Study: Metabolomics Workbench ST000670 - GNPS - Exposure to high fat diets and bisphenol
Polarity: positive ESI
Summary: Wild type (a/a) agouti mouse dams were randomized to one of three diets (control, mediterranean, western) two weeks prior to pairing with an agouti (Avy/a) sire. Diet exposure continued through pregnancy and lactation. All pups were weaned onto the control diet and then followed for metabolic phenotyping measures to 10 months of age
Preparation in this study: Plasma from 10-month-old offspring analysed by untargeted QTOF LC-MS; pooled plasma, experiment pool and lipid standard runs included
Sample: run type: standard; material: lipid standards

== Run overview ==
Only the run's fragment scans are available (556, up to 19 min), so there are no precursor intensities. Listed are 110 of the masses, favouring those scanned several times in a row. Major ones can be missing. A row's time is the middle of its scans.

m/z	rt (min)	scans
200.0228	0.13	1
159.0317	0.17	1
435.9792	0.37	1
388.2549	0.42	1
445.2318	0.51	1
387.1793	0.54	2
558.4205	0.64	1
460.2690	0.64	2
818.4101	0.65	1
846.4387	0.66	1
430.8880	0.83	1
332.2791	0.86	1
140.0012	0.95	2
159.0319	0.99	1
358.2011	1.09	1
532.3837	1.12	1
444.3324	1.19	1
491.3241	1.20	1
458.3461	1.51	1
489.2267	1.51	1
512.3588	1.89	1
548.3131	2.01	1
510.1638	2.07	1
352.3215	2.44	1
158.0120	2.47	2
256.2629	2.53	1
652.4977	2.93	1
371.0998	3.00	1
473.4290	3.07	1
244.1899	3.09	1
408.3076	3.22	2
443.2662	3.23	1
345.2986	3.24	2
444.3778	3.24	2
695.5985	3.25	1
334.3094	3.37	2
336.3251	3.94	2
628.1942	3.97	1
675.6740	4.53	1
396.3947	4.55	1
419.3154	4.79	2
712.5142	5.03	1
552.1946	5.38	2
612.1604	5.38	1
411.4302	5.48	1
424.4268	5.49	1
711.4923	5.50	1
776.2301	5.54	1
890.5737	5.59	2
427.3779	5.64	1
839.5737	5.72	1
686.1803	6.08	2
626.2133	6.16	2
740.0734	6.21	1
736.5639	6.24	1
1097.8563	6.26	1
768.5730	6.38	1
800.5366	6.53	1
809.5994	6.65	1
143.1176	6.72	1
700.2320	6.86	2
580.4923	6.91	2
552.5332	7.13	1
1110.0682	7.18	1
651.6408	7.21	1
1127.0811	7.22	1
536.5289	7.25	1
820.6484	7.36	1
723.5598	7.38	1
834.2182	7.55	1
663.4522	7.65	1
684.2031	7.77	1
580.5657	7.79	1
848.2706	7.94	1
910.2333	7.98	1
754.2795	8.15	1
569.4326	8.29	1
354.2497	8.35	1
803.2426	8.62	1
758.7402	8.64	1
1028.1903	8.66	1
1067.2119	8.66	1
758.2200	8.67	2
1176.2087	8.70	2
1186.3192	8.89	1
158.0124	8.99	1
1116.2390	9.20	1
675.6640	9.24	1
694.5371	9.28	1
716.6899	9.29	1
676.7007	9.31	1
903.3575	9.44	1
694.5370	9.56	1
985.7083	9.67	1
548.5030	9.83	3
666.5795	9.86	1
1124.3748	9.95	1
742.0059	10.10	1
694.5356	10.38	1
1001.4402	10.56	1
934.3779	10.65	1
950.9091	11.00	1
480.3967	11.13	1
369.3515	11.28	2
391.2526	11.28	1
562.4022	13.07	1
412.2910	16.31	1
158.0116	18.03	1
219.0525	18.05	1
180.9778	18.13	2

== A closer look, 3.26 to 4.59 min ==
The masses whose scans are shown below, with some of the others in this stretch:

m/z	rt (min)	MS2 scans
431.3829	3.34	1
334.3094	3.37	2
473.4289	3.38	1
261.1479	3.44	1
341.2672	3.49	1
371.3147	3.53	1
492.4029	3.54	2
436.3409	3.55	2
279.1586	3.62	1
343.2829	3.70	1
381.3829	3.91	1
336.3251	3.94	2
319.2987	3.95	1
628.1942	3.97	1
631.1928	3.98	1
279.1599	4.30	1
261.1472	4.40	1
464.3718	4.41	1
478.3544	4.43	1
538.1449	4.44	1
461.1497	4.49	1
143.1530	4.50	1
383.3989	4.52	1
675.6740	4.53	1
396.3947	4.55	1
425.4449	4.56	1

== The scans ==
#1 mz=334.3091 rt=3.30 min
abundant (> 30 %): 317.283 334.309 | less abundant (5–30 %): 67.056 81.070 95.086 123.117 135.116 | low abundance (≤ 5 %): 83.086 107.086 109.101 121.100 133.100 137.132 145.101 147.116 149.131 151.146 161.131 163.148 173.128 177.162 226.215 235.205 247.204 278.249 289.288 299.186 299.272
The ion is C22H40NO+.
Peaks:
  334.309: precursor
  317.283: C22H37O+ (NH3 lost)
  299.272: C22H35+ (H2O + NH3 lost)
  289.288: C21H37+ (CH3NO lost)
  278.249: C18H32NO+ (C4H8 lost)
  163.148: C12H19+
  145.101: C11H13+
  137.132: C10H17+
  135.116: C10H15+
  133.100: C10H13+
  123.117: C9H15+
  121.100: C9H13+
  109.101: C8H13+
  95.086: C7H11+
  81.070: C6H9+

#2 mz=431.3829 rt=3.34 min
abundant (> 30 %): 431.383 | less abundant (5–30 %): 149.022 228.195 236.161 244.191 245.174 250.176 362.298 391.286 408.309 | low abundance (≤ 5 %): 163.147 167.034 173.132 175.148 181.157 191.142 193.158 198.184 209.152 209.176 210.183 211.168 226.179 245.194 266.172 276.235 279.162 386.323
Small ions: 173.132 C13H17+, 163.147 C12H19+.

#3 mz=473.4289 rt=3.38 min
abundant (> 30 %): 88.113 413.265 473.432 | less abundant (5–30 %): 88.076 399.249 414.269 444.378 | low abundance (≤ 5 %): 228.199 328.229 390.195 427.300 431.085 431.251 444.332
Small ions: 88.113 C5H14N+, 88.076 C4H10NO+.

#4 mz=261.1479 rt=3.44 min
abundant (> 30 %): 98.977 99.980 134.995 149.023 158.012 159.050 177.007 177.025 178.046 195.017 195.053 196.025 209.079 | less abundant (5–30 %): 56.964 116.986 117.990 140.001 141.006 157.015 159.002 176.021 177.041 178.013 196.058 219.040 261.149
Tentative composition C16H21O3+. This ion alone may not settle the call. Much of the strong signal is not assigned to this ion.

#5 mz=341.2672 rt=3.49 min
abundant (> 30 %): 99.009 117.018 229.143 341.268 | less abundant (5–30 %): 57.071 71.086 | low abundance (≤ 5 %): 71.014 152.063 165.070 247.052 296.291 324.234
Likely Bis(2-ethylhexyl), CCCCC(CC)COC(=O)C=CC(=O)OCC(CC)CCCC (C20H36O4, [M+H]+). Likely class: Fatty Acyls.
Peaks:
  341.268: precursor
  229.143: C12H21O4+ (piece *OC(=O)C=CC(=O)OCC(CC)CCCC)
  117.018: C4H5O4+
  99.009: C4H3O3+
  71.086: C5H11+
Possible structures for C20H36O4 [M+H]+ (probability):
  Bis(2-ethylhexyl), CCCCC(CC)COC(=O)C=CC(=O)OCC(CC)CCCC (79%)
  other (21%)

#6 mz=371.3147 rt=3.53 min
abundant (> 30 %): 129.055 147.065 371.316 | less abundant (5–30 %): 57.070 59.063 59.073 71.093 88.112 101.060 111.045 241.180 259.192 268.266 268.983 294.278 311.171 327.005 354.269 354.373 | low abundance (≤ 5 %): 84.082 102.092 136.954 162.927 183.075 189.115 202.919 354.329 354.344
The ion is C22H43O4+.
Peaks:
  371.316: precursor
  241.180: C14H25O3+
  147.065: C6H11O4+
  129.055: C6H9O3+
  111.045: C6H7O2+
  101.060: C5H9O2+
  57.070: C4H9+

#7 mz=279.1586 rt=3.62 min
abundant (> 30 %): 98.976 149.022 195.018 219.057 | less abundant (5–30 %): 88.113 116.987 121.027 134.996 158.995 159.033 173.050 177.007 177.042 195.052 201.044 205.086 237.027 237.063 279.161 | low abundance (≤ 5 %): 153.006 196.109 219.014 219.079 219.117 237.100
Ion C16H23O4+, likely [M+H]+ of C16H22O4; structure open. Much of the strong signal is not assigned to this ion.

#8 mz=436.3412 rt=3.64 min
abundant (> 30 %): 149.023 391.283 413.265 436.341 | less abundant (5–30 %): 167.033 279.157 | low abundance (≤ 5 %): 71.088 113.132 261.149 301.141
Ion C26H46NO4+, likely [M+NH4]+ of C26H42O4; structure open. Likely class: Benzene and substituted derivatives. A better scan would help confirm this.
Peaks:
  436.341: precursor
  391.283: C24H39O4+ (C2H7N lost)
  279.157: C16H23O4+
  167.033: C8H7O4+
  149.023: C8H5O3+
  113.132: C8H17+

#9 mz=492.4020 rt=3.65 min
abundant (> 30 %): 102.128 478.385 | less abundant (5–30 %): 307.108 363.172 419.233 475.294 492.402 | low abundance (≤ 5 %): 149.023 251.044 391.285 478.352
Tentative composition C30H54NO4+. A better scan would help confirm this.
Peaks:
  492.402: precursor
  102.128: C6H16N+

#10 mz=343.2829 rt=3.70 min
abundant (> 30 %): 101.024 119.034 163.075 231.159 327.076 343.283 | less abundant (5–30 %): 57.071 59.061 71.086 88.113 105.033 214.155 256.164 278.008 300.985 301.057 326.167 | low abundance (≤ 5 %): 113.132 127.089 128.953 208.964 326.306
Ion C20H39O4+, likely [M+H]+ of C20H38O4; structure open. Likely class: Fatty Acyls.
Peaks:
  343.283: precursor
  231.159: C12H23O4+
  119.034: C4H7O4+
  113.132: C8H17+
  105.033: C7H5O+
  101.024: C4H5O3+
  71.086: C5H11+
Possible structures for C20H38O4 [M+H]+ (probability):
  dioctyl butanedioate, CCCCCCCCOC(=O)CCC(=O)OCCCCCCCC (20%)
  bis(2-ethylhexyl) butanedioate, CCCCC(CC)COC(=O)CCC(=O)OCC(CC)CCCC (7%)
  4-hexadecoxy-4-oxobutanoic acid, CCCCCCCCCCCCCCCCOC(=O)CCC(=O)O (3%)
  other (70%)

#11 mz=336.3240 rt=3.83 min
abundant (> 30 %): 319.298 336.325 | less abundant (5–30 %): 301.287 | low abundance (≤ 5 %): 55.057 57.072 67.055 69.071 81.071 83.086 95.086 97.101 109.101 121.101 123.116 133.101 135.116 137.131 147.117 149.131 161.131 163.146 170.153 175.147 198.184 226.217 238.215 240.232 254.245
The ion is C22H42NO+.
Peaks:
  336.325: precursor
  319.298: C22H39O+ (NH3 lost)
  301.287: C22H37+ (H2O + NH3 lost)
  135.116: C10H15+
  133.101: C10H13+
  123.116: C9H15+
  121.101: C9H13+
  109.101: C8H13+
  95.086: C7H11+
  83.086: C6H11+
  81.071: C6H9+

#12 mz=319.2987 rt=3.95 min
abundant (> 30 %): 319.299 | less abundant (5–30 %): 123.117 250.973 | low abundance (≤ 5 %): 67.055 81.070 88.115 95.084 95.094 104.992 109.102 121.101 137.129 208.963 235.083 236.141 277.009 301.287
The ion is C22H39O+.

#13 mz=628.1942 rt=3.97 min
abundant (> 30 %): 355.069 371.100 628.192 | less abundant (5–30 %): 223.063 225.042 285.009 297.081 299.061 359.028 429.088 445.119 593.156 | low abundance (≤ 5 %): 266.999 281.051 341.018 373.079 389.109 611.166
Reads as siloxane background ion.

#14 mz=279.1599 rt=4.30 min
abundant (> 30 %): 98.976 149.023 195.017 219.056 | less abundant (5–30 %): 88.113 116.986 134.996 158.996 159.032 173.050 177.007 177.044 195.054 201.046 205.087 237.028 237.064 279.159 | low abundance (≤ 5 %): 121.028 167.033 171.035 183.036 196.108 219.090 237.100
Ion C16H23O4+, likely [M+H]+ of C16H22O4; structure open. Much of the strong signal is not assigned to this ion.

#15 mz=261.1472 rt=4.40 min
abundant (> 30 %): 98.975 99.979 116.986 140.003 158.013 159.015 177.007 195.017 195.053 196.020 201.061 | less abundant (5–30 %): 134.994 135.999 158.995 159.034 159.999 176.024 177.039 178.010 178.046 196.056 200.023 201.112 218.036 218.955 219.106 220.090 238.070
Tentative composition C16H21O3+. This ion alone may not settle the call. Much of the strong signal is not assigned to this ion.

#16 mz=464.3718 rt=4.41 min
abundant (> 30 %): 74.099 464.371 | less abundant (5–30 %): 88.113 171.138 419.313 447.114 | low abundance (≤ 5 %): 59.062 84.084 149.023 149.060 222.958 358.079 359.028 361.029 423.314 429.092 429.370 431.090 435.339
Neutral losses: C2H7N to 419.313. Small ions: 88.113 C5H14N+.

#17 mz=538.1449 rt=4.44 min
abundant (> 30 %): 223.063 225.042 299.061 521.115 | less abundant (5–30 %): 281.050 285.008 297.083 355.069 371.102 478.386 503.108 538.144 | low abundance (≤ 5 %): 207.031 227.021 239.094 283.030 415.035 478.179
Reads as siloxane background ion.

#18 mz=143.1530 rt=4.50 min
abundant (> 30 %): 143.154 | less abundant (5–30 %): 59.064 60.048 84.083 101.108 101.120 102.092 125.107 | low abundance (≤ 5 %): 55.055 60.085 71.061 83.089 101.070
Tentative composition C8H19N2+. The call may need more than this one scan.

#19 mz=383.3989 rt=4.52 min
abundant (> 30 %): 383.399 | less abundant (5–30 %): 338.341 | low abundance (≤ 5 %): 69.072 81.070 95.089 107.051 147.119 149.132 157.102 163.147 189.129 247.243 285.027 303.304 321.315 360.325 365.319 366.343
Tentative formulas, best first: C24H51N2O+, score 0.18. Neutral losses: C2H7N to 338.341. Small ions: 81.070 C6H9+.

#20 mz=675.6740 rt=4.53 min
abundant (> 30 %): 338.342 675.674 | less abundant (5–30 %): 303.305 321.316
The ion is C44H87N2O2+. Likely class: Fatty Acyls.
Peaks:
  675.674: precursor
  338.342: C22H44NO+
  321.316: C22H41O+
  303.305: C22H39+

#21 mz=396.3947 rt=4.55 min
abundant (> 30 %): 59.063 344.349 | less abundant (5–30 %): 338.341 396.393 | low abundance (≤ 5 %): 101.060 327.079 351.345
Tentative composition C24H50N3O+. This ion alone may not settle the call. Much of the strong signal is not assigned to this ion.

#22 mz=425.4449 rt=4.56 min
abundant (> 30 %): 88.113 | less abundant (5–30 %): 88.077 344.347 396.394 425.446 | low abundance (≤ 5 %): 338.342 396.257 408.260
The ion is C27H57N2O+. A better scan would help confirm this.
Peaks:
  425.446: precursor
  338.342: C22H44NO+ (C5H13N lost)
  88.113: C5H14N+

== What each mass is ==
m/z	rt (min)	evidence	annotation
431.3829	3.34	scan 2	unlabelled
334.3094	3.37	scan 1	C22H40NO+
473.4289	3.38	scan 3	unlabelled
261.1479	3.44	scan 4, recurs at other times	tentatively C16H21O3+ (the spectrum may be mixed) (perhaps background, or a peak's tail)
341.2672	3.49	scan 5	likely Bis(2-ethylhexyl), C20H36O4 [M+H]+, usually a lab contaminant
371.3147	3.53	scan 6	C22H43O4+
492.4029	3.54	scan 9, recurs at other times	tentatively C30H54NO4+ (perhaps background, or a peak's tail)
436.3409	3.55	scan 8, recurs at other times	probably C26H42O4 [M+NH4]+ (perhaps background, or a peak's tail)
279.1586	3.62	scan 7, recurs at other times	probably C16H22O4 [M+H]+ (the spectrum may be mixed) (perhaps background, or a peak's tail)
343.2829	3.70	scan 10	probably C20H38O4 [M+H]+
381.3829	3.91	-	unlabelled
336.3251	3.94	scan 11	C22H42NO+
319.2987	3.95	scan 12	probably C22H39O+
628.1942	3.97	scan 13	probably a siloxane background ion
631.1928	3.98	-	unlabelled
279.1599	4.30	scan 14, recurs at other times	probably C16H22O4 [M+H]+ (the spectrum may be mixed) (perhaps background, or a peak's tail)
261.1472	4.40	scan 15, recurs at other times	tentatively C16H21O3+ (the spectrum may be mixed) (perhaps background, or a peak's tail)
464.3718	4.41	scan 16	unlabelled
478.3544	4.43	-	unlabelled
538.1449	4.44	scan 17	probably a siloxane background ion
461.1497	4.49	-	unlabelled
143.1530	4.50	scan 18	tentatively C8H19N2+
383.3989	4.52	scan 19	unlabelled
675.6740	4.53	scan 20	C44H87N2O2+
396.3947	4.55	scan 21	tentatively C24H50N3O+ (the spectrum may be mixed)
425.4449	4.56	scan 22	probably C27H57N2O+